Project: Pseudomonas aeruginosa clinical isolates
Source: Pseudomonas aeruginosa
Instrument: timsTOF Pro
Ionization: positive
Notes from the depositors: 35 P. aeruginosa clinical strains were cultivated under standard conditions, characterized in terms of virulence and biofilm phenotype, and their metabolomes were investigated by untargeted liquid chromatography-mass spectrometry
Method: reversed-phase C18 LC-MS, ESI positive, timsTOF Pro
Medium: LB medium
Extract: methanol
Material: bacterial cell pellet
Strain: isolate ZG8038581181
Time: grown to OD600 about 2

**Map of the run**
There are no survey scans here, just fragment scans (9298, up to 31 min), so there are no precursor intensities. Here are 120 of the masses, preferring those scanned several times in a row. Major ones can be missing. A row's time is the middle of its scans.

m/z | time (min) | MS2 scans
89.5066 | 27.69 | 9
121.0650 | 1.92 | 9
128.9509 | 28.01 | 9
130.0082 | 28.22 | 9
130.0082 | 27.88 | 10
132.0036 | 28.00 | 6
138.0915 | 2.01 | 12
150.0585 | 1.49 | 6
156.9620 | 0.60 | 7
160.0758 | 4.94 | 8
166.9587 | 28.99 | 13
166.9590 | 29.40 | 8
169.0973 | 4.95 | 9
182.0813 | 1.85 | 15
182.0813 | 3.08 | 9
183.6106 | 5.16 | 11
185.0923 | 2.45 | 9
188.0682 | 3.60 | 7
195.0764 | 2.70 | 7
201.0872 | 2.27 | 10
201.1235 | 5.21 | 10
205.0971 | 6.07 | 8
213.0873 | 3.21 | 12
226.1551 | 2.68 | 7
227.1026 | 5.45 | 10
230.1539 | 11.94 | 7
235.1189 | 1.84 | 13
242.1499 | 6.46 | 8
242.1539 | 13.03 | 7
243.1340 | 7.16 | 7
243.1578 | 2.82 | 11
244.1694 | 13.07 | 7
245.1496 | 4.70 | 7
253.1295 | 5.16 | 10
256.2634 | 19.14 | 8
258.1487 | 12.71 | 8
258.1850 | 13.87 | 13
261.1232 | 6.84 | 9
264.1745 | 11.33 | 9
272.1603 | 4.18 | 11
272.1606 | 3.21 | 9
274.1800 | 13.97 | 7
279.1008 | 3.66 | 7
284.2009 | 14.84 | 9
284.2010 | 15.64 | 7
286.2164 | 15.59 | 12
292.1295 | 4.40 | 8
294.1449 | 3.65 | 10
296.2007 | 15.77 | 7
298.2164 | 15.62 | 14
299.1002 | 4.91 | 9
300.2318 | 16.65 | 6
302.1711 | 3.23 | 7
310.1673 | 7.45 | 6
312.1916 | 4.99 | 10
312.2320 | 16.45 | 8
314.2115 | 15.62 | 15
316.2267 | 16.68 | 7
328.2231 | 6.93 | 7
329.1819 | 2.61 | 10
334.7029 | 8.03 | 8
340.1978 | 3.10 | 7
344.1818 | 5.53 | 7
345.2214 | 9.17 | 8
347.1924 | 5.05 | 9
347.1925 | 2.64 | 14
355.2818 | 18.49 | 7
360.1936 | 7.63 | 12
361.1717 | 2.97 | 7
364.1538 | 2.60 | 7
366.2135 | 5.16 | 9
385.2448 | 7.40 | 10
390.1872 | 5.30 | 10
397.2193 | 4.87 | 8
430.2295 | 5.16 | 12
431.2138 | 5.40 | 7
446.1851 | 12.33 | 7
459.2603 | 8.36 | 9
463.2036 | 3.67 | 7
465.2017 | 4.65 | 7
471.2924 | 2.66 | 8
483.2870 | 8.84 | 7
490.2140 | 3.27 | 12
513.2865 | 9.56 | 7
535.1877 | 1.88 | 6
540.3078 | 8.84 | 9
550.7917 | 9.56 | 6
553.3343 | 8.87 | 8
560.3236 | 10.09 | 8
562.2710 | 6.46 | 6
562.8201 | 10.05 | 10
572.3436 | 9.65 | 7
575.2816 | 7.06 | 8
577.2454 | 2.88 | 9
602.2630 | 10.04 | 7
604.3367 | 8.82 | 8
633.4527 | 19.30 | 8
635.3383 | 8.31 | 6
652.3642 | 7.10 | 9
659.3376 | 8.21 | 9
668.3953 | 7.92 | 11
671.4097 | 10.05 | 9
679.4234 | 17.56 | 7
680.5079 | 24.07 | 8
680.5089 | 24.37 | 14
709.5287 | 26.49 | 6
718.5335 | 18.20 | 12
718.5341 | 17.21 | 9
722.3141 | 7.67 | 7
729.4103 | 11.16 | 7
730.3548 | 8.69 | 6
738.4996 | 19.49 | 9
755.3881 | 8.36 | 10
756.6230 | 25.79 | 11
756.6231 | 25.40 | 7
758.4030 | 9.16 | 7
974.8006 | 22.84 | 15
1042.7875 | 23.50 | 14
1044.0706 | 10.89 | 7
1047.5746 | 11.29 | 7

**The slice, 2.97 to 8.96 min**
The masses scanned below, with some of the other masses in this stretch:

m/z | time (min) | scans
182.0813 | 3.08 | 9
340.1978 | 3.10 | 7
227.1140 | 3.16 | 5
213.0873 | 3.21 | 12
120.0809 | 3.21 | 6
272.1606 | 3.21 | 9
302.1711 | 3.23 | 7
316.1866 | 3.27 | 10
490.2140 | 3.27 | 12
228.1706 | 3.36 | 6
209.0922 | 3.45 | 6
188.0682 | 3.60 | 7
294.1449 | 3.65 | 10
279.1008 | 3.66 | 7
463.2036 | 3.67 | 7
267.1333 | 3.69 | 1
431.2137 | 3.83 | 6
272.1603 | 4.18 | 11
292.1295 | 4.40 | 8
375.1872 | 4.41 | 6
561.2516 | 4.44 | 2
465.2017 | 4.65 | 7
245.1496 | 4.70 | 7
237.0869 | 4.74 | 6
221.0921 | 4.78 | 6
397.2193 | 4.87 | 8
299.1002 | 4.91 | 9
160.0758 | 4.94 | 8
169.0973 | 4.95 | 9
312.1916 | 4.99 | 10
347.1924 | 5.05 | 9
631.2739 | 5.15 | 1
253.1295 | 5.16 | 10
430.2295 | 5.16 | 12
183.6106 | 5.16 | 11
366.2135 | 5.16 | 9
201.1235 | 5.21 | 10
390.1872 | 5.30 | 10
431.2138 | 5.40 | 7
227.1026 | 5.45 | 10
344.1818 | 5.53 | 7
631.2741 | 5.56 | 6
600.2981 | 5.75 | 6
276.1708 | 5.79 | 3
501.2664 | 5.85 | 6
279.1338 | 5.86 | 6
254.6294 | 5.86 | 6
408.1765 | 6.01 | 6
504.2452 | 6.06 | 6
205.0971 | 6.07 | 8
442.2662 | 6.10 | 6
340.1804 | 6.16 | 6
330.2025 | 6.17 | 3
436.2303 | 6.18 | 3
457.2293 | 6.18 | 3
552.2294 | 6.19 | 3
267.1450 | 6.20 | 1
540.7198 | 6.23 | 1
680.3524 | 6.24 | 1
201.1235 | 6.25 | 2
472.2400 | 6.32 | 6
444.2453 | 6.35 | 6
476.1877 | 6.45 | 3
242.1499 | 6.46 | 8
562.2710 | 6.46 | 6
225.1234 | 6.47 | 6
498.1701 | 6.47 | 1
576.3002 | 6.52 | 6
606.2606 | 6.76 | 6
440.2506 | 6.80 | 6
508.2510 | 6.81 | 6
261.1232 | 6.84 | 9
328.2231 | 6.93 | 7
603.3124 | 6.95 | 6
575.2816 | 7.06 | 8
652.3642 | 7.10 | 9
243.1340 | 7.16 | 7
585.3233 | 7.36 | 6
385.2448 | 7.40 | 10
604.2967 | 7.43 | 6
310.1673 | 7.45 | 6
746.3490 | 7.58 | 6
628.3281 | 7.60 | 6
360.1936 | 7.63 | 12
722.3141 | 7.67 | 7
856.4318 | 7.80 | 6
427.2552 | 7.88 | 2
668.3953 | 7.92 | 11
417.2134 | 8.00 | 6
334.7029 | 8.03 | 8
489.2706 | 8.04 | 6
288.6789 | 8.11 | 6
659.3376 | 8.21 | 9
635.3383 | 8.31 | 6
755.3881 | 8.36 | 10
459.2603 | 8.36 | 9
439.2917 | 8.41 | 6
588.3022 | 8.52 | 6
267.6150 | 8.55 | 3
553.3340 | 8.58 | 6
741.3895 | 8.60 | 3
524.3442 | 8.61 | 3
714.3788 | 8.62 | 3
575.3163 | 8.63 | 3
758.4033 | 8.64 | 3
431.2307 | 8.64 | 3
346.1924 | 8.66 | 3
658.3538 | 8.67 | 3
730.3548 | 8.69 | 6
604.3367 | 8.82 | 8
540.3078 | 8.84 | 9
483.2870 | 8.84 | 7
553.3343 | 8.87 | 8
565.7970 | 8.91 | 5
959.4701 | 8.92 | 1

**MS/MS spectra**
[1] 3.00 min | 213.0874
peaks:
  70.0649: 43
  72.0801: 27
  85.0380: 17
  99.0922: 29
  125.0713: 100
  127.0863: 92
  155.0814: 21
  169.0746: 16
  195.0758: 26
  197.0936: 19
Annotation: Likely formula C9H12N2O4 ([M+H]+, ion C9H13N2O4+). (p = 0.91). Likely class: Carboxylic acids and derivatives.
Ranked candidates for C9H12N2O4 [M+H]+: O=C(O)CC1NC(=O)C2CCCN2C1=O: 49% | 2-(1-cyclobutyl-2,5-dioxoimidazolidin-4-yl)acetic acid, O=C(O)CC1NC(=O)N(C2CCC2)C1=O: 3% | other: 48%
Peaks: m/z 70.0649 C4H8N+ | m/z 72.0801 C4H10N+ | m/z 99.0922 C5H11N2+ | m/z 125.0713 C6H9N2O+ | m/z 127.0863 C6H11N2O+ | m/z 155.0814 C7H11N2O2+ | m/z 195.0758 C9H11N2O3+

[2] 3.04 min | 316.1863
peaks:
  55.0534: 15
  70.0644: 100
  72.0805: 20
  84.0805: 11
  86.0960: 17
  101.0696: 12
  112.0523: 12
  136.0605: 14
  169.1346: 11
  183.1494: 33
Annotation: Likely formula C14H25N3O5 ([M+H]+, ion C14H26N3O5+). (p = 0.98).
Peaks: m/z 55.0534 C4H7+ | m/z 70.0644 C4H8N+ | m/z 72.0805 C4H10N+ | m/z 84.0805 C5H10N+ | m/z 86.0960 C5H12N+ | m/z 136.0605 C4H10NO4+ | m/z 169.1346 C9H17N2O+ | m/z 183.1494 C10H19N2O+

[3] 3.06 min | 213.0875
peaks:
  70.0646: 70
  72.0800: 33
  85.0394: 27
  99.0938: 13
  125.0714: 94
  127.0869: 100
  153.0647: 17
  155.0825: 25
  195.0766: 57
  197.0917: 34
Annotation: Likely formula C9H12N2O4 ([M+H]+, ion C9H13N2O4+). (p = 0.92). Likely class: Carboxylic acids and derivatives.
Ranked candidates for C9H12N2O4 [M+H]+: O=C(O)CC1NC(=O)C2CCCN2C1=O: 49% | 2-(1-cyclobutyl-2,5-dioxoimidazolidin-4-yl)acetic acid, O=C(O)CC1NC(=O)N(C2CCC2)C1=O: 3% | other: 48%
Peaks: m/z 70.0646 C4H8N+ | m/z 72.0800 C4H10N+ | m/z 85.0394 C3H5N2O+ | m/z 125.0714 C6H9N2O+ | m/z 127.0869 C6H11N2O+ | m/z 155.0825 C7H11N2O2+ | m/z 195.0766 C9H11N2O3+

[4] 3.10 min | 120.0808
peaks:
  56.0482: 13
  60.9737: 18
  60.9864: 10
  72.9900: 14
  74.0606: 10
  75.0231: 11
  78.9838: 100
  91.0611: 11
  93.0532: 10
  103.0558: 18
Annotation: Composition C8H10N+; not identified further. This scan alone may not settle the call. Some main peaks are unassigned, so the spectrum may be mixed.

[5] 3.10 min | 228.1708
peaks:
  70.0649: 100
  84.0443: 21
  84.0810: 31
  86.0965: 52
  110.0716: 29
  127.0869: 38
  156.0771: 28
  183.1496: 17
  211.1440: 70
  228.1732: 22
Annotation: Likely formula C11H21N3O2 ([M+H]+, ion C11H22N3O2+). (p = 0.80).
Ranked candidates for C11H21N3O2 [M+H]+: CC(C)CC1NC(=O)C(CCCN)NC1=O (in silico): 10% | 3-(4-aminobutyl)-6-propan-2-ylpiperazine-2,5-dione, CC(C)C1NC(=O)C(CCCCN)NC1=O (in silico): 4% | other: 86%
Peaks: m/z 70.0649 C4H8N+ | m/z 84.0443 C4H6NO+ | m/z 84.0810 C5H10N+ | m/z 86.0965 C5H12N+ | m/z 110.0716 C5H8N3+ | m/z 127.0869 C6H11N2O+ | m/z 156.0771 C6H10N3O2+ | m/z 183.1496 C10H19N2O+ | m/z 211.1440 C11H19N2O2+ | m/z 228.1732 precursor

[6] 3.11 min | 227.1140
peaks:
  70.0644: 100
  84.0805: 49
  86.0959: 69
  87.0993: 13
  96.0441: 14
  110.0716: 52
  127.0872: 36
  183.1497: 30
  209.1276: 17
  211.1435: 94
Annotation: Likely formula C9H14N4O3 ([M+H]+, ion C9H15N4O3+). (p = 0.90).
Peaks: m/z 70.0644 C4H8N+ | m/z 84.0805 C5H10N+ | m/z 86.0959 C5H12N+ | m/z 96.0441 C5H6NO+ | m/z 110.0716 C5H8N3+ | m/z 127.0872 C6H11N2O+

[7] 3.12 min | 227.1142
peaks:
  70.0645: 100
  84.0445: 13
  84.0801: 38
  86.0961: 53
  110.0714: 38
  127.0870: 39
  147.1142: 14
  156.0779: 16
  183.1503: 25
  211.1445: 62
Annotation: Likely formula C9H14N4O3 ([M+H]+, ion C9H15N4O3+). (p = 0.92).
Peaks: m/z 70.0645 C4H8N+ | m/z 84.0445 C4H6NO+ | m/z 84.0801 C5H10N+ | m/z 86.0961 C5H12N+ | m/z 110.0714 C5H8N3+ | m/z 127.0870 C6H11N2O+

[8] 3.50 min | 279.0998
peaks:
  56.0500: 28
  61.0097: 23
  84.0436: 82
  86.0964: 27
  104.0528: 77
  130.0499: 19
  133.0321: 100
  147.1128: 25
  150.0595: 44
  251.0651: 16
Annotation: [M+H]+ of C10H18N2O5S; probably gamma-Glutamylmethionine, CSCCC(NC(=O)CCC(N)C(=O)O)C(=O)O or a near isomer. (p = 0.71).
Ranked candidates for C10H18N2O5S [M+H]+: gamma-Glutamylmethionine, CSCCC(NC(=O)CCC(N)C(=O)O)C(=O)O: 43% | other: 57%
Peaks: m/z 56.0500 C3H6N+ | m/z 61.0097 C2H5S+ | m/z 84.0436 C4H6NO+ | m/z 86.0964 C5H12N+ | m/z 104.0528 C4H10NS+ | m/z 130.0499 C5H8NO3+ | m/z 133.0321 C5H9O2S+ | m/z 147.1128 C6H15N2O2+

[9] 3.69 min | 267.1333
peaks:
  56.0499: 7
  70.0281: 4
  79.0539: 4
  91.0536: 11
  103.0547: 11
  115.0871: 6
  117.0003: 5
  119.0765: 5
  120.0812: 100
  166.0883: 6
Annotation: Ion formula probably C13H19N2O4+. (p = 0.59). Likely class: Carboxylic acids and derivatives.
Peaks: m/z 56.0499 C3H6N+ | m/z 70.0281 C3H4NO+ | m/z 79.0539 C6H7+ | m/z 91.0536 C7H7+ | m/z 103.0547 C8H7+ | m/z 115.0871 C5H11N2O+ | m/z 120.0812 C8H10N+

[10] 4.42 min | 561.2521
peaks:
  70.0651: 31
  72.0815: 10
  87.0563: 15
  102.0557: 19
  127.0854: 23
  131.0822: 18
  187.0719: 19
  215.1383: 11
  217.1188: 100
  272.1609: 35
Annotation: Likely formula C22H36N6O11 ([M+H]+, ion C22H37N6O11+). (p = 0.78).
Peaks: m/z 70.0651 C4H8N+ | m/z 72.0815 C4H10N+ | m/z 87.0563 C3H7N2O+ | m/z 102.0557 C4H8NO2+ | m/z 131.0822 C5H11N2O2+ | m/z 215.1383 C10H19N2O3+ | m/z 272.1609 C12H22N3O4+

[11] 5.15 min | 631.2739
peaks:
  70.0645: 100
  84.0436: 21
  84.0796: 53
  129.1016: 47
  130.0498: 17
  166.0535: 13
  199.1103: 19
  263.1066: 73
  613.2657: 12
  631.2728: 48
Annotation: Likely formula C26H42N6O10S ([M+H]+, ion C26H43N6O10S+). (p = 0.80).
Ranked candidates for C26H42N6O10S [M+H]+: CS(=O)CCC(NC(=O)C1CCCN1C(=O)C(CCC(=O)O)NC(=O)C(CCCCN)NC(=O)C1CCC(=O)N1)C(=O)O (in silico): 11% | other: 89%
Peaks: m/z 70.0645 C4H8N+ | m/z 84.0436 C4H6NO+ | m/z 129.1016 C6H13N2O+ | m/z 130.0498 C5H8NO3+ | m/z 166.0535 C5H12NO3S+ | m/z 199.1103 C12H13N3+• | m/z 613.2657 C26H41N6O9S+ | m/z 631.2728 precursor

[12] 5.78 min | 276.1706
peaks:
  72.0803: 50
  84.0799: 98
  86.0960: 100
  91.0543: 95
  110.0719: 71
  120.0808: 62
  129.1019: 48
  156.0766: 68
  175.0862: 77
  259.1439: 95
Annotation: Ion formula probably C15H22N3O2+. (p = 0.52).
Ranked candidates for C15H21N3O2 [M+H]+: 3-(4-aminobutyl)-6-benzylpiperazine-2,5-dione, NCCCCC1NC(=O)C(Cc2ccccc2)NC1=O: 25% | other: 75%
Peaks: m/z 72.0803 C4H10N+ | m/z 84.0799 C5H10N+ | m/z 86.0960 C5H12N+ | m/z 91.0543 C7H7+ | m/z 110.0719 C5H8N3+ | m/z 120.0808 C8H10N+ | m/z 129.1019 C6H13N2O+ | m/z 156.0766 C6H10N3O2+ | m/z 175.0862 C10H11N2O+ | m/z 259.1439 C15H19N2O2+

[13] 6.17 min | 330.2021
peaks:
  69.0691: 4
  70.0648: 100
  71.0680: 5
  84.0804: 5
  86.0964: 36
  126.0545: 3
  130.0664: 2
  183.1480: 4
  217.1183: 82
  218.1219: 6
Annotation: [M+H]+ of C15H27N3O5; a weak lead is Ile-Pro-Thr, CCC(C)C(N)C(=O)N1CCCC1C(=O)NC(C(=O)O)C(C)O or something close to it. (p = 0.60). Likely class: Carboxylic acids and derivatives.
Peaks: m/z 70.0648 C4H8N+ | m/z 84.0804 C5H10N+ | m/z 86.0964 C5H12N+ | m/z 217.1183 C9H17N2O4+

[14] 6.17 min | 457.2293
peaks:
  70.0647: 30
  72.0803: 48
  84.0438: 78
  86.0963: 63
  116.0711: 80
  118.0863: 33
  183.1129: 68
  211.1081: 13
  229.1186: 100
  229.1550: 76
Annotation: Ion formula probably C20H33N4O8+. (p = 0.58).
Peaks: m/z 70.0647 C4H8N+ | m/z 72.0803 C4H10N+ | m/z 84.0438 C4H6NO+ | m/z 86.0963 C5H12N+ | m/z 116.0711 C5H10NO2+ | m/z 118.0863 C5H12NO2+ | m/z 183.1129 C9H15N2O2+ | m/z 211.1081 C10H15N2O3+ | m/z 229.1186 C10H17N2O4+ | m/z 229.1550 C11H21N2O3+

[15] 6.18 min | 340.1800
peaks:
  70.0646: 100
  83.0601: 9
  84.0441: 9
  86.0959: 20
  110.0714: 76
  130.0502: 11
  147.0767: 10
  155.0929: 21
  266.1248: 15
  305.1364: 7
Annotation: Fragments with one fitting formula: 155.0929 C6H11N4O+, 130.0502 C5H8NO3+, 110.0714 C5H8N3+, 86.0959 C5H12N+, 84.0441 C4H6NO+, 83.0601 C4H7N2+, 70.0646 C4H8N+. Commonly read as 110.0714 (histidine immonium), 86.0959 (leucine or isoleucine immonium), 70.0646 (proline immonium), though other structures fit.

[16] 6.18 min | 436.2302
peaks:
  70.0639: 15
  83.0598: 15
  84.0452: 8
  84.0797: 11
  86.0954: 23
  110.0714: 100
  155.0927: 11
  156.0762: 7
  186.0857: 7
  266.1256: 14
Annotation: Ion formula probably C19H30N7O5+. This scan alone may not settle the call. (p = 0.69).
Peaks: m/z 83.0598 C4H7N2+ | m/z 84.0452 C4H6NO+ | m/z 110.0714 C5H8N3+ | m/z 155.0927 C6H11N4O+ | m/z 156.0762 C6H10N3O2+ | m/z 266.1256 C11H16N5O3+

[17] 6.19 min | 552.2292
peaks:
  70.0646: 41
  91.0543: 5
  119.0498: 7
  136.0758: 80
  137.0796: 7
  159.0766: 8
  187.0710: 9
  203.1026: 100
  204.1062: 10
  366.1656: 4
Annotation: [M+H]+ of C24H33N5O10; a weak lead is CC(NC(=O)C(N)CC(=O)O)C(=O)NC(Cc1ccc(O)cc1)C(=O)N1CCCC1C(=O)NC(CO)C(=O)O or something close to it. (p = 0.52). Likely class: Polypeptides.
Ranked candidates for C24H33N5O10 [M+H]+: CC(NC(=O)C(N)CC(=O)O)C(=O)NC(Cc1ccc(O)cc1)C(=O)N1CCCC1C(=O)NC(CO)C(=O)O: 24% | NCC(=O)NC(CCC(=O)O)C(=O)NC(Cc1ccc(O)cc1)C(=O)N1CCCC1C(=O)NC(CO)C(=O)O (in silico): 3% | other: 73%
Peaks: m/z 70.0646 C4H8N+ | m/z 91.0543 C7H7+ | m/z 119.0498 C8H7O+ | m/z 136.0758 C8H10NO+ | m/z 159.0766 C6H11N2O3+ | m/z 187.0710 C7H11N2O4+ | m/z 203.1026 C8H15N2O4+

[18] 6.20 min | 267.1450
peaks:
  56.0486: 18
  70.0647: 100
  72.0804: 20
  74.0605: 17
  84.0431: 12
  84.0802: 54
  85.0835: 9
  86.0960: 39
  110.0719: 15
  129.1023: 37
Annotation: Tentative formulas, best first: C12H19N4O3+ 0.61. If right, neutral C12H18N4O3, [M+H]+. Assuming C12H19N4O3+: assigned product ions: 129.1023 C6H13N2O+, 110.0719 C5H8N3+, 86.0960 C5H12N+, 84.0802 C5H10N+, 74.0605 C3H8NO+, 72.0804 C4H10N+, 70.0647 C4H8N+, 56.0486 C3H6N+.

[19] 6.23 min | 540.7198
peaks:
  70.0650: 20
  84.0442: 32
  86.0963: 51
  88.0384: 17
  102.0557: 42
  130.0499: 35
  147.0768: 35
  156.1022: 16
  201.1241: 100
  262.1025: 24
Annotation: Fragments with one fitting formula: 156.1022 C8H14NO2+, 147.0768 C5H11N2O3+, 130.0499 C5H8NO3+, 102.0557 C4H8NO2+, 86.0963 C5H12N+, 84.0442 C4H6NO+, 70.0650 C4H8N+. Commonly read as 86.0963 (leucine or isoleucine immonium), 84.0442 (glutamate or glutamine fragment), 70.0650 (proline immonium), though other structures fit.

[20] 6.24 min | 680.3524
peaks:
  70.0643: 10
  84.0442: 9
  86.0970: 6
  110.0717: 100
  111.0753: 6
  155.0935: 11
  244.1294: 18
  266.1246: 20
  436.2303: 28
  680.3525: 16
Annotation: Ion formula probably C29H47N10O9+. The selected precursor is its M+1 isotope peak. (p = 0.59)

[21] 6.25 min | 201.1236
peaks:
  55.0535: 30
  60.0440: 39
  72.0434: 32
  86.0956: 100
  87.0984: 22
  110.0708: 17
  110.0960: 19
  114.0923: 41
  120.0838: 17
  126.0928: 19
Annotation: Ion formula probably C9H17N2O3+. (p = 0.83). Likely class: Carboxylic acids and derivatives.
Ranked candidates for C9H16N2O3 [M+H]+: CC(C)CC1N=C(O)C(CO)N=C1O: 43% | Cyclo-(Ile-Ser), CCC(C)C1NC(=O)C(CO)NC1=O: 4% | other: 53%
Peaks: m/z 55.0535 C4H7+ | m/z 60.0440 C2H6NO+ | m/z 86.0956 C5H12N+ | m/z 110.0960 C7H12N+ | m/z 114.0923 C6H12NO+

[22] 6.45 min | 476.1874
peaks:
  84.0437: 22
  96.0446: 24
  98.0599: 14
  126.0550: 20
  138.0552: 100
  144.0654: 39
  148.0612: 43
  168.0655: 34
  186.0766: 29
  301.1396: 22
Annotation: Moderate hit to (anNAM)-Ae, CC(=O)NC1C2OCC(O2)C(O)C1OC(C)C(=O)NC(C)C(=O)NC(CCC(=O)O)C(=O)O; C19H29N3O11 as [M+H]+. The formula is firmer than the structure. (Organic acids and derivatives / Carboxylic acids and derivatives).
Peaks: m/z 98.0599 C5H8NO+ | m/z 126.0550 C6H8NO2+ | m/z 138.0552 C7H8NO2+ | m/z 144.0654 C6H10NO3+ | m/z 148.0612 C5H10NO4+ | m/z 168.0655 C8H10NO3+ | m/z 186.0766 C8H12NO4+ | m/z 301.1396 C13H21N2O6+

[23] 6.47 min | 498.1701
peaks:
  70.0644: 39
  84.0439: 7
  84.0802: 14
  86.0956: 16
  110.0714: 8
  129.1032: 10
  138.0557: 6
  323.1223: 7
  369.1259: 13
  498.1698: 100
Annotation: Appears at about the same time as scan 22, and together they fit one molecule, C19H29N3O11, as [M+H]+ there and [M+Na]+ here. [M+Na]+ of C19H29N3O11; a weak lead is (anNAM)-Ae, CC(=O)NC1C2OCC(O2)C(O)C1OC(C)C(=O)NC(C)C(=O)NC(CCC(=O)O)C(=O)O or something close to it. (p = 0.53). Likely class: Carboxylic acids and derivatives. Another ion of the same compound would help confirm this.
Peaks: m/z 70.0644 C4H8N+ | m/z 84.0439 C4H6NO+ | m/z 84.0802 C5H10N+ | m/z 86.0956 C5H12N+ | m/z 110.0714 C5H8N3+ | m/z 129.1032 C6H13N2O+ | m/z 138.0557 C7H8NO2+ | m/z 323.1223 C13H20N2NaO6+ | m/z 369.1259 C14H22N2NaO8+ | m/z 498.1698 precursor

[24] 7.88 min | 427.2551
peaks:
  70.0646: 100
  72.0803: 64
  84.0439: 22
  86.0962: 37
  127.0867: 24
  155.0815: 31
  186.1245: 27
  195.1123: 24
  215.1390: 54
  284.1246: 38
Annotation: Tentative formulas, best first: C20H35N4O6+ 0.23. Fragments with one fitting formula: 155.0815 C7H11N2O2+, 127.0867 C6H11N2O+, 86.0962 C5H12N+, 84.0439 C4H6NO+, 72.0803 C4H10N+, 70.0646 C4H8N+. Commonly read as 86.0962 (leucine or isoleucine immonium), 84.0439 (glutamate or glutamine fragment), 70.0646 (proline immonium), though other structures fit.

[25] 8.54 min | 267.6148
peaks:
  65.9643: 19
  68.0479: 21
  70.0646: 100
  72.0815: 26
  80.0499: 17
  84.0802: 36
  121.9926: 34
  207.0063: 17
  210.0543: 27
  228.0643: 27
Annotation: Unknown.

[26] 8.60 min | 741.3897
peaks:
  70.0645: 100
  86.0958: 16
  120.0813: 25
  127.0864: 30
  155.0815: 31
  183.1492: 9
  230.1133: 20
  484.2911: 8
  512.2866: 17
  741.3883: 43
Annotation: Ion formula probably C36H53N8O9+. This scan alone may not settle the call. (p = 0.62).
Ranked candidates for C36H52N8O9 [M+H]+: CCC(C)C(NC(=O)C1CCCN1C(=O)CNC(=O)C1CCCN1C(=O)C(N)Cc1ccccc1)C(=O)N1CCCC1C(=O)NC(CC(N)=O)C(=O)O: 19% | other: 81%
Peaks: m/z 70.0645 C4H8N+ | m/z 86.0958 C5H12N+ | m/z 120.0813 C8H10N+ | m/z 127.0864 C6H11N2O+ | m/z 155.0815 C7H11N2O2+ | m/z 183.1492 C10H19N2O+ | m/z 230.1133 C9H16N3O4+ | m/z 741.3883 precursor

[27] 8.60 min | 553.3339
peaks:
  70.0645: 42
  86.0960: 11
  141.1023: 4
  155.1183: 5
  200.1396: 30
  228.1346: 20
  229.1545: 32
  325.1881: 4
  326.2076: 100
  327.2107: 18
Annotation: [M+H]+ of C26H44N6O7; a weak lead is CCC(C)C(NC(=O)C(N)CC(N)=O)C(=O)N1CCCC1C(=O)N1CCCC1C(=O)NC(CC(C)C)C(=O)O or something close to it. (p = 0.53). Likely class: Polypeptides.
Peaks: m/z 70.0645 C4H8N+ | m/z 86.0960 C5H12N+ | m/z 141.1023 C7H13N2O+ | m/z 155.1183 C8H15N2O+ | m/z 200.1396 C9H18N3O2+ | m/z 228.1346 C10H18N3O3+ | m/z 229.1545 C11H21N2O3+ | m/z 326.2076 C16H28N3O4+

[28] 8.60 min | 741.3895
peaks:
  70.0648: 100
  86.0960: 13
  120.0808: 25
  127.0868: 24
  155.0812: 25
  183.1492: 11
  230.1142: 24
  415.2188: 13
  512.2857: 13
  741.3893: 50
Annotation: Likely formula C36H52N8O9 ([M+H]+, ion C36H53N8O9+). This scan alone may not settle the call. (p = 0.79).
Ranked candidates for C36H52N8O9 [M+H]+: CCC(C)C(NC(=O)C1CCCN1C(=O)CNC(=O)C1CCCN1C(=O)C(N)Cc1ccccc1)C(=O)N1CCCC1C(=O)NC(CC(N)=O)C(=O)O: 25% | CC(C)CC(NC(=O)C1CCCN1C(=O)CNC(=O)C1CCCN1C(=O)C(N)Cc1ccccc1)C(=O)N1CCCC1C(=O)NC(CC(N)=O)C(=O)O (in silico): 3% | other: 72%
Peaks: m/z 70.0648 C4H8N+ | m/z 86.0960 C5H12N+ | m/z 120.0808 C8H10N+ | m/z 127.0868 C6H11N2O+ | m/z 155.0812 C7H11N2O2+ | m/z 183.1492 C10H19N2O+ | m/z 741.3893 precursor

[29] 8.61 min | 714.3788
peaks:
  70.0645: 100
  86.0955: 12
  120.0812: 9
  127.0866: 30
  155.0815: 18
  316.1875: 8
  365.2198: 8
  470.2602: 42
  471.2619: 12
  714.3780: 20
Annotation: Likely formula C35H51N7O9 ([M+H]+, ion C35H52N7O9+). This scan alone may not settle the call. (p = 0.79).
Ranked candidates for C35H51N7O9 [M+H]+: CCC(C)C(NC(=O)C1CCCN1C(=O)CNC(=O)C1CCCN1C(=O)C(Cc1ccccc1)NC(=O)C1CCCN1)C(=O)NC(CO)C(=O)O (in silico): 10% | other: 90%
Peaks: m/z 70.0645 C4H8N+ | m/z 120.0812 C8H10N+ | m/z 127.0866 C6H11N2O+ | m/z 155.0815 C7H11N2O2+ | m/z 470.2602 C21H36N5O7+ | m/z 714.3780 precursor

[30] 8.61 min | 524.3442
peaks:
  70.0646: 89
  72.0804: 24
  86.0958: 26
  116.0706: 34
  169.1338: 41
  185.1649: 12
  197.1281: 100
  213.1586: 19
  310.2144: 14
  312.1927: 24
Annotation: [M+H]+ of C26H45N5O6; a weak lead is CC(C)CC(NC(=O)C(N)C(C)C)C(=O)N1CCCC1C(=O)NC(C(=O)N1CCCC1C(=O)O)C(C)C or something close to it. (p = 0.60). Likely class: Polypeptides.
Peaks: m/z 70.0646 C4H8N+ | m/z 72.0804 C4H10N+ | m/z 86.0958 C5H12N+ | m/z 116.0706 C5H10NO2+ | m/z 169.1338 C9H17N2O+ | m/z 185.1649 C10H21N2O+ | m/z 197.1281 C10H17N2O2+ | m/z 310.2144 C18H30O4+• | m/z 312.1927 C15H26N3O4+

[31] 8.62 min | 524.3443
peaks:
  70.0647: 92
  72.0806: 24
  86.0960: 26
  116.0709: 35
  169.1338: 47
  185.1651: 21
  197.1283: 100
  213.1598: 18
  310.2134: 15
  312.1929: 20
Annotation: [M+H]+ of C26H45N5O6; a weak lead is CC(C)CC(NC(=O)C(N)C(C)C)C(=O)N1CCCC1C(=O)NC(C(=O)N1CCCC1C(=O)O)C(C)C or something close to it. (p = 0.60). Likely class: Polypeptides.
Peaks: m/z 70.0647 C4H8N+ | m/z 72.0806 C4H10N+ | m/z 86.0960 C5H12N+ | m/z 116.0709 C5H10NO2+ | m/z 169.1338 C9H17N2O+ | m/z 185.1651 C10H21N2O+ | m/z 197.1283 C10H17N2O2+ | m/z 213.1598 C11H21N2O2+ | m/z 310.2134 C16H28N3O3+ | m/z 312.1929 C15H26N3O4+

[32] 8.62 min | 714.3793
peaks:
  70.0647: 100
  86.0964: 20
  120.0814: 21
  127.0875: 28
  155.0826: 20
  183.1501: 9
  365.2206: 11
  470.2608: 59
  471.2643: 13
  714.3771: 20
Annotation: Likely formula C35H51N7O9 ([M+H]+, ion C35H52N7O9+). This scan alone may not settle the call. (p = 0.76).
Ranked candidates for C35H51N7O9 [M+H]+: CCC(C)C(NC(=O)C1CCCN1C(=O)CNC(=O)C1CCCN1C(=O)C(Cc1ccccc1)NC(=O)C1CCCN1)C(=O)NC(CO)C(=O)O (in silico): 10% | other: 90%
Peaks: m/z 70.0647 C4H8N+ | m/z 86.0964 C5H12N+ | m/z 120.0814 C8H10N+ | m/z 127.0875 C6H11N2O+ | m/z 155.0826 C7H11N2O2+ | m/z 183.1501 C10H19N2O+ | m/z 470.2608 C21H36N5O7+ | m/z 714.3771 precursor

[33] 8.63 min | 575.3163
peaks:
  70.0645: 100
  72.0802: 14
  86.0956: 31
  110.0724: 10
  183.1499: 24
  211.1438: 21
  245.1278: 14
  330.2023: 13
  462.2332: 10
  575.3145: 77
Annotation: Comes out with scan 27, and the two masses fit one molecule, C26H44N6O7, as [M+H]+ there and [M+Na]+ here. [M+Na]+ of C26H44N6O7; a weak lead is CCC(C)C(NC(=O)C(N)CC(N)=O)C(=O)N1CCCC1C(=O)N1CCCC1C(=O)NC(CC(C)C)C(=O)O or something close to it. (p = 0.52). Likely class: Polypeptides. Another ion of the same compound would help confirm this.
Peaks: m/z 70.0645 C4H8N+ | m/z 72.0802 C4H10N+ | m/z 86.0956 C5H12N+ | m/z 183.1499 C10H19N2O+ | m/z 211.1438 C11H19N2O2+ | m/z 245.1278 C14H17N2O2+ | m/z 330.2023 C15H28N3O5+ | m/z 575.3145 precursor

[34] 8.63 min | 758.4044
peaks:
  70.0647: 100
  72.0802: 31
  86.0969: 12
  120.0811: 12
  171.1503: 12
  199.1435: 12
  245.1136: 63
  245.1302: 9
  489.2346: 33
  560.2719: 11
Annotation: Likely formula C37H55N7O10 ([M+H]+, ion C37H56N7O10+). This scan alone may not settle the call. (p = 0.75).
Peaks: m/z 70.0647 C4H8N+ | m/z 72.0802 C4H10N+ | m/z 86.0969 C5H12N+ | m/z 120.0811 C8H10N+ | m/z 171.1503 C9H19N2O+ | m/z 199.1435 C10H19N2O2+ | m/z 245.1136 C10H17N2O5+ | m/z 489.2346 C24H33N4O7+ | m/z 560.2719 C27H38N5O8+

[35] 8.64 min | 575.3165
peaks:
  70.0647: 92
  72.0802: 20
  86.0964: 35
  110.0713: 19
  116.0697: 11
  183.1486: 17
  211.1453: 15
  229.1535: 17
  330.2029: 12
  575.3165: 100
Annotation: Elutes with scan 27, and the two masses fit one molecule, C26H44N6O7, as [M+H]+ there and [M+Na]+ here. [M+Na]+ of C26H44N6O7; a weak lead is CCC(C)C(NC(=O)C(N)CC(N)=O)C(=O)N1CCCC1C(=O)N1CCCC1C(=O)NC(CC(C)C)C(=O)O or something close to it. (p = 0.52). Likely class: Polypeptides. Another ion of the same compound would help confirm this.
Peaks: m/z 70.0647 C4H8N+ | m/z 72.0802 C4H10N+ | m/z 86.0964 C5H12N+ | m/z 110.0713 C5H8N3+ | m/z 183.1486 C10H19N2O+ | m/z 575.3165 precursor

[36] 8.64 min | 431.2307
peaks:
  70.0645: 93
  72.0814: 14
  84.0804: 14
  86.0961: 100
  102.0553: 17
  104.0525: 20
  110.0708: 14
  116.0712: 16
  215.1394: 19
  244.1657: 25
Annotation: Fragments with one fitting formula: 116.0712 C5H10NO2+, 110.0708 C5H8N3+, 102.0553 C4H8NO2+, 86.0961 C5H12N+, 84.0804 C5H10N+, 72.0814 C4H10N+, 70.0645 C4H8N+. Commonly read as 86.0961 (leucine or isoleucine immonium), 70.0645 (proline immonium), though other structures fit.

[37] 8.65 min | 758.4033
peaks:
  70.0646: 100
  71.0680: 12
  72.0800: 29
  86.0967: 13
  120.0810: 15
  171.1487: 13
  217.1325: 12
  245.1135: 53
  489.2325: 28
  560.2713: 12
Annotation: Fragments with one fitting formula: 120.0810 C8H10N+, 86.0967 C5H12N+, 70.0646 C4H8N+. Commonly read as 70.0646 (proline immonium), though other structures fit.

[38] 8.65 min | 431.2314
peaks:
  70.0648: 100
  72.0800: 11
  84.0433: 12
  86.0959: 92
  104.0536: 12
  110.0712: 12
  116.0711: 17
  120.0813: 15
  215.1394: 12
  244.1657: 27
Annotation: Fragments with one fitting formula: 120.0813 C8H10N+, 116.0711 C5H10NO2+, 110.0712 C5H8N3+, 86.0959 C5H12N+, 70.0648 C4H8N+. Commonly read as 120.0813 (phenylalanine immonium), 86.0959 (leucine or isoleucine immonium), 70.0648 (proline immonium), though other structures fit.

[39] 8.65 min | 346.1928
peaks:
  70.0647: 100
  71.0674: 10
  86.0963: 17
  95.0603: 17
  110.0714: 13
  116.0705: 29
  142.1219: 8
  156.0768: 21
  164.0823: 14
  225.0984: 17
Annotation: Tentative formulas, best first: C19H25FN3O2+ 0.10. Fragments with one fitting formula: 116.0705 C5H10NO2+, 110.0714 C5H8N3+, 95.0603 C5H7N2+, 86.0963 C5H12N+, 70.0647 C4H8N+. Commonly read as 86.0963 (leucine or isoleucine immonium), 70.0647 (proline immonium), though other structures fit.

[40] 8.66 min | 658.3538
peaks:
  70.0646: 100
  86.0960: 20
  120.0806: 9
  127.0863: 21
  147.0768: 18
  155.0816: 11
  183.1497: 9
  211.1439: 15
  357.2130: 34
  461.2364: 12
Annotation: Likely formula C32H47N7O8 ([M+H]+, ion C32H48N7O8+). (p = 0.80). Likely class: Polypeptides.
Peaks: m/z 70.0646 C4H8N+ | m/z 86.0960 C5H12N+ | m/z 120.0806 C8H10N+ | m/z 127.0863 C6H11N2O+ | m/z 147.0768 C5H11N2O3+ | m/z 155.0816 C7H11N2O2+ | m/z 183.1497 C10H19N2O+ | m/z 211.1439 C11H19N2O2+ | m/z 357.2130 C16H29N4O5+ | m/z 461.2364 C18H33N6O8+

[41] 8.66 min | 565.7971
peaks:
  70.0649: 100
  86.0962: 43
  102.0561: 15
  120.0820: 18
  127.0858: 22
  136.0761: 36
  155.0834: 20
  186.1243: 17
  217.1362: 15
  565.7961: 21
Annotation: Fragments with one fitting formula: 136.0761 C8H10NO+, 86.0962 C5H12N+, 70.0649 C4H8N+. Commonly read as 136.0761 (tyrosine immonium), 86.0962 (leucine or isoleucine immonium), 70.0649 (proline immonium), though other structures fit.

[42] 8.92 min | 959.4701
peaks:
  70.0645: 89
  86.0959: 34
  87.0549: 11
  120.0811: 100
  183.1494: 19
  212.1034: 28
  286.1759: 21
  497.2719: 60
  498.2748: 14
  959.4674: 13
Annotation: Fragments with one fitting formula: 120.0811 C8H10N+, 87.0549 C3H7N2O+, 86.0959 C5H12N+, 70.0645 C4H8N+. Commonly read as 120.0811 (phenylalanine immonium), 86.0959 (leucine or isoleucine immonium), 70.0645 (proline immonium), though other structures fit.

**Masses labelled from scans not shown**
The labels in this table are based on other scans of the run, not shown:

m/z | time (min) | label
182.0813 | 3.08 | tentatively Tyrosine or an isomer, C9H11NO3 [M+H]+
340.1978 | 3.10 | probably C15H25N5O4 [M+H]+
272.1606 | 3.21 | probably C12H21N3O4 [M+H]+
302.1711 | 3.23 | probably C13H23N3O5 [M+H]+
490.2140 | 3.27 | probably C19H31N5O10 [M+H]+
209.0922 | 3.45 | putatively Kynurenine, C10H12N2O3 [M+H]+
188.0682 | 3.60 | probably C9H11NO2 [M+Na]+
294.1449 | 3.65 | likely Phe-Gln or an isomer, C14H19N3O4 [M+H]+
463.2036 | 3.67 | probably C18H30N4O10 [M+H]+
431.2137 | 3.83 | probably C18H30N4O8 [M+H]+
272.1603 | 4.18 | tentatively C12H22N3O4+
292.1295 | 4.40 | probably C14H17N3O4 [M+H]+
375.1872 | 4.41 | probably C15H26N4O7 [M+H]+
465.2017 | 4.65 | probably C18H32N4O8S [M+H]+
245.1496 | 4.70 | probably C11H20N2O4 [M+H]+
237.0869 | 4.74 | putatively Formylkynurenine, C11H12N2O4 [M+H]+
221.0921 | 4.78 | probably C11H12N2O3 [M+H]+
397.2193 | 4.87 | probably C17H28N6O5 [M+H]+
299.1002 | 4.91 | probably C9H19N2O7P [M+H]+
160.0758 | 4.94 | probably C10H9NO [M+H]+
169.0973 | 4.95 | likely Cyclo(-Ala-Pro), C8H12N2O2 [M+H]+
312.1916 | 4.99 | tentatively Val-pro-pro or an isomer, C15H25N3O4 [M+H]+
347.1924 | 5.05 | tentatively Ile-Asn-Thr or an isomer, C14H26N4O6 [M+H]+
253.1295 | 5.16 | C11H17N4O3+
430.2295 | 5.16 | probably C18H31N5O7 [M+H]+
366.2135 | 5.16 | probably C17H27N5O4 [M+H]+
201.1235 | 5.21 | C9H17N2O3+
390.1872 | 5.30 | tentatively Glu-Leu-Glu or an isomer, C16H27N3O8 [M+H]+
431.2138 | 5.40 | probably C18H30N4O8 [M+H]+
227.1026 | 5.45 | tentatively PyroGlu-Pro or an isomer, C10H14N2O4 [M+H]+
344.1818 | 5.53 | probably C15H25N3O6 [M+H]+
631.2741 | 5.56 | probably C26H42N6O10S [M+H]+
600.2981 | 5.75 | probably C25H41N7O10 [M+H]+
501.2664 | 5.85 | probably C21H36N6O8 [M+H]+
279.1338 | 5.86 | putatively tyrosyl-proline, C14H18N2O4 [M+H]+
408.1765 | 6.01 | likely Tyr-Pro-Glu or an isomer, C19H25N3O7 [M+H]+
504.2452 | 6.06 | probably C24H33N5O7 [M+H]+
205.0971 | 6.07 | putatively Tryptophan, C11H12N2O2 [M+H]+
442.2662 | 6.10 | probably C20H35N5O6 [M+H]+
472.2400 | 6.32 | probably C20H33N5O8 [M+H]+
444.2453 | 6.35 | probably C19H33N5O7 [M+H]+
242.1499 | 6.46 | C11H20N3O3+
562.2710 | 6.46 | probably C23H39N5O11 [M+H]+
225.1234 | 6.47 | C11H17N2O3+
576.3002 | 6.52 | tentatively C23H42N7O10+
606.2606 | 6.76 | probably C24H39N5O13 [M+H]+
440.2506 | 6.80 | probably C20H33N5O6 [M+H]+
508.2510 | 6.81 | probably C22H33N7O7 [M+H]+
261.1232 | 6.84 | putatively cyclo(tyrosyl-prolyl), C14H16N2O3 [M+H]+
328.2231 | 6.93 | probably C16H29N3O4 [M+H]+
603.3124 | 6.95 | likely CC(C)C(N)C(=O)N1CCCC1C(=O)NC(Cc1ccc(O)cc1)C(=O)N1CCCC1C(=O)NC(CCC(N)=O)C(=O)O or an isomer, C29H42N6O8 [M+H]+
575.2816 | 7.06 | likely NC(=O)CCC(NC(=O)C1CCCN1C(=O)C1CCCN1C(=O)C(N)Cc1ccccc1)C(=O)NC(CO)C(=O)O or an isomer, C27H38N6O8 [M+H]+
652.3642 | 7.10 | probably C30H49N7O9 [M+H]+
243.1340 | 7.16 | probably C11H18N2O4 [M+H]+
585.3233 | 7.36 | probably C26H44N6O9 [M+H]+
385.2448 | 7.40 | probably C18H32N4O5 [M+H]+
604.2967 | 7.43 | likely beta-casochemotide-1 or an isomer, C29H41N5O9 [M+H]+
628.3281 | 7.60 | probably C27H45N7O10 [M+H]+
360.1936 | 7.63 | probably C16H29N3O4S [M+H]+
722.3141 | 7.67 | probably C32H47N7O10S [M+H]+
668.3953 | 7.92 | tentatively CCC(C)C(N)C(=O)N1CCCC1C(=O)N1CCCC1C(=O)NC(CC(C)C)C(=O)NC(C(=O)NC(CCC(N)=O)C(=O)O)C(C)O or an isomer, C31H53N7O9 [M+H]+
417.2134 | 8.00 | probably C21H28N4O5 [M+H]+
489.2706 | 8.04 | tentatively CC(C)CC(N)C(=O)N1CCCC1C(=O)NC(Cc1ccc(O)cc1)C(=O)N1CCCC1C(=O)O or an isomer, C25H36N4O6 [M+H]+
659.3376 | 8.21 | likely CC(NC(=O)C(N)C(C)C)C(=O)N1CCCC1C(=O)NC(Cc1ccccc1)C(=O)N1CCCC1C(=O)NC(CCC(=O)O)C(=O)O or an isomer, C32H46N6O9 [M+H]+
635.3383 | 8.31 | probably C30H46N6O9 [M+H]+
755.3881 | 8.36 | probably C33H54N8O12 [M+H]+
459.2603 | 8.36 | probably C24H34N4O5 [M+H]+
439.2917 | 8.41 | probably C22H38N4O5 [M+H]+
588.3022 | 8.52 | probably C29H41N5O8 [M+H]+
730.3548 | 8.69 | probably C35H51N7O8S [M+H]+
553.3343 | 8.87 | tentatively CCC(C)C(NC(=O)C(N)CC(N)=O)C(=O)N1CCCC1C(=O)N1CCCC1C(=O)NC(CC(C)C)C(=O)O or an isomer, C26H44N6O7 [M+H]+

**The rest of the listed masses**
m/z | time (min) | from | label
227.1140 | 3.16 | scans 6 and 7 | probably C9H14N4O3 [M+H]+
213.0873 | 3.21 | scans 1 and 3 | probably C9H12N2O4 [M+H]+
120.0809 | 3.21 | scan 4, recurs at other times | probably C8H10N+ (the spectrum may be mixed) (perhaps background, or a peak's tail)
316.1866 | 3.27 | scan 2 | probably C14H25N3O5 [M+H]+
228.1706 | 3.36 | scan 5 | probably C11H21N3O2 [M+H]+
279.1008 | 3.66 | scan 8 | likely gamma-Glutamylmethionine or an isomer, C10H18N2O5S [M+H]+
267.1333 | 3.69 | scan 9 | tentatively C13H19N2O4+
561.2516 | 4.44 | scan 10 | probably C22H36N6O11 [M+H]+
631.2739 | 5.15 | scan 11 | probably C26H42N6O10S [M+H]+
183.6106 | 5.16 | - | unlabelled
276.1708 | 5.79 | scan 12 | tentatively C15H22N3O2+
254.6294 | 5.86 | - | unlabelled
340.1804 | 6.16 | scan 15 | unlabelled
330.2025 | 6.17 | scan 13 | tentatively Ile-Pro-Thr or an isomer, C15H27N3O5 [M+H]+
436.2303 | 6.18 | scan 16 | tentatively C19H30N7O5+
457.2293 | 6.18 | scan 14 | tentatively C20H33N4O8+
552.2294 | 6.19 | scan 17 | tentatively CC(NC(=O)C(N)CC(=O)O)C(=O)NC(Cc1ccc(O)cc1)C(=O)N1CCCC1C(=O)NC(CO)C(=O)O or an isomer, C24H33N5O10 [M+H]+
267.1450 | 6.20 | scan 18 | unlabelled
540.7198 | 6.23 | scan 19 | unlabelled
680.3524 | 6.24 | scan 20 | perhaps an isotope peak of C29H47N10O9+
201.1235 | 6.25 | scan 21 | tentatively C9H17N2O3+
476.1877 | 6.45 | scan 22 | tentatively (anNAM)-Ae or an isomer, C19H29N3O11 [M+H]+
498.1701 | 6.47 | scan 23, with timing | probably [M+Na]+ of the molecule that gives 476.1877 (tentatively (anNAM)-Ae or an isomer)
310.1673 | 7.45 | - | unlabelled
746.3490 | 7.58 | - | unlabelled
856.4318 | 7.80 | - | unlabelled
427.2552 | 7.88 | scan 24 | unlabelled
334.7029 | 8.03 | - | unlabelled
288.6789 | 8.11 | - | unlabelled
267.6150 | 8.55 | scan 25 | unlabelled
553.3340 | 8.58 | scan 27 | tentatively CCC(C)C(NC(=O)C(N)CC(N)=O)C(=O)N1CCCC1C(=O)N1CCCC1C(=O)NC(CC(C)C)C(=O)O or an isomer, C26H44N6O7 [M+H]+
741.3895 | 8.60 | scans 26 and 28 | probably C36H52N8O9 [M+H]+
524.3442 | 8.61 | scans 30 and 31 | tentatively CC(C)CC(NC(=O)C(N)C(C)C)C(=O)N1CCCC1C(=O)NC(C(=O)N1CCCC1C(=O)O)C(C)C or an isomer, C26H45N5O6 [M+H]+
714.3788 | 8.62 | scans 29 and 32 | probably C35H51N7O9 [M+H]+
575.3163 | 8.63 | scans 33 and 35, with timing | probably [M+Na]+ of the molecule that gives 553.3340 (C26H44N6O7)
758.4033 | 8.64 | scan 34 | probably C37H55N7O10 [M+H]+
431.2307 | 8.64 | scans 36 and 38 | unlabelled
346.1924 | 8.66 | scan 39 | unlabelled
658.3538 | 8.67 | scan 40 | probably C32H47N7O8 [M+H]+
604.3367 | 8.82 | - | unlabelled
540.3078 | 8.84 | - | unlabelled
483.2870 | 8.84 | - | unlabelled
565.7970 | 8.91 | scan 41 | unlabelled
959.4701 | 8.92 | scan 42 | unlabelled

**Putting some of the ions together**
- At 6.45 min, 2 masses probably come from one molecule, tentatively (anNAM)-Ae or an isomer (C19H29N3O11): 476.1877 [M+H]+ and 498.1701 [M+Na]+.
- At 8.58 min, 2 masses probably come from one molecule, tentatively CCC(C)C(NC(=O)C(N)CC(N)=O)C(=O)N1CCCC1C(=O)N1CCCC1C(=O)NC(CC(C)C)C(=O)O or an isomer (C26H44N6O7): 553.3340 [M+H]+ and 575.3163 [M+Na]+.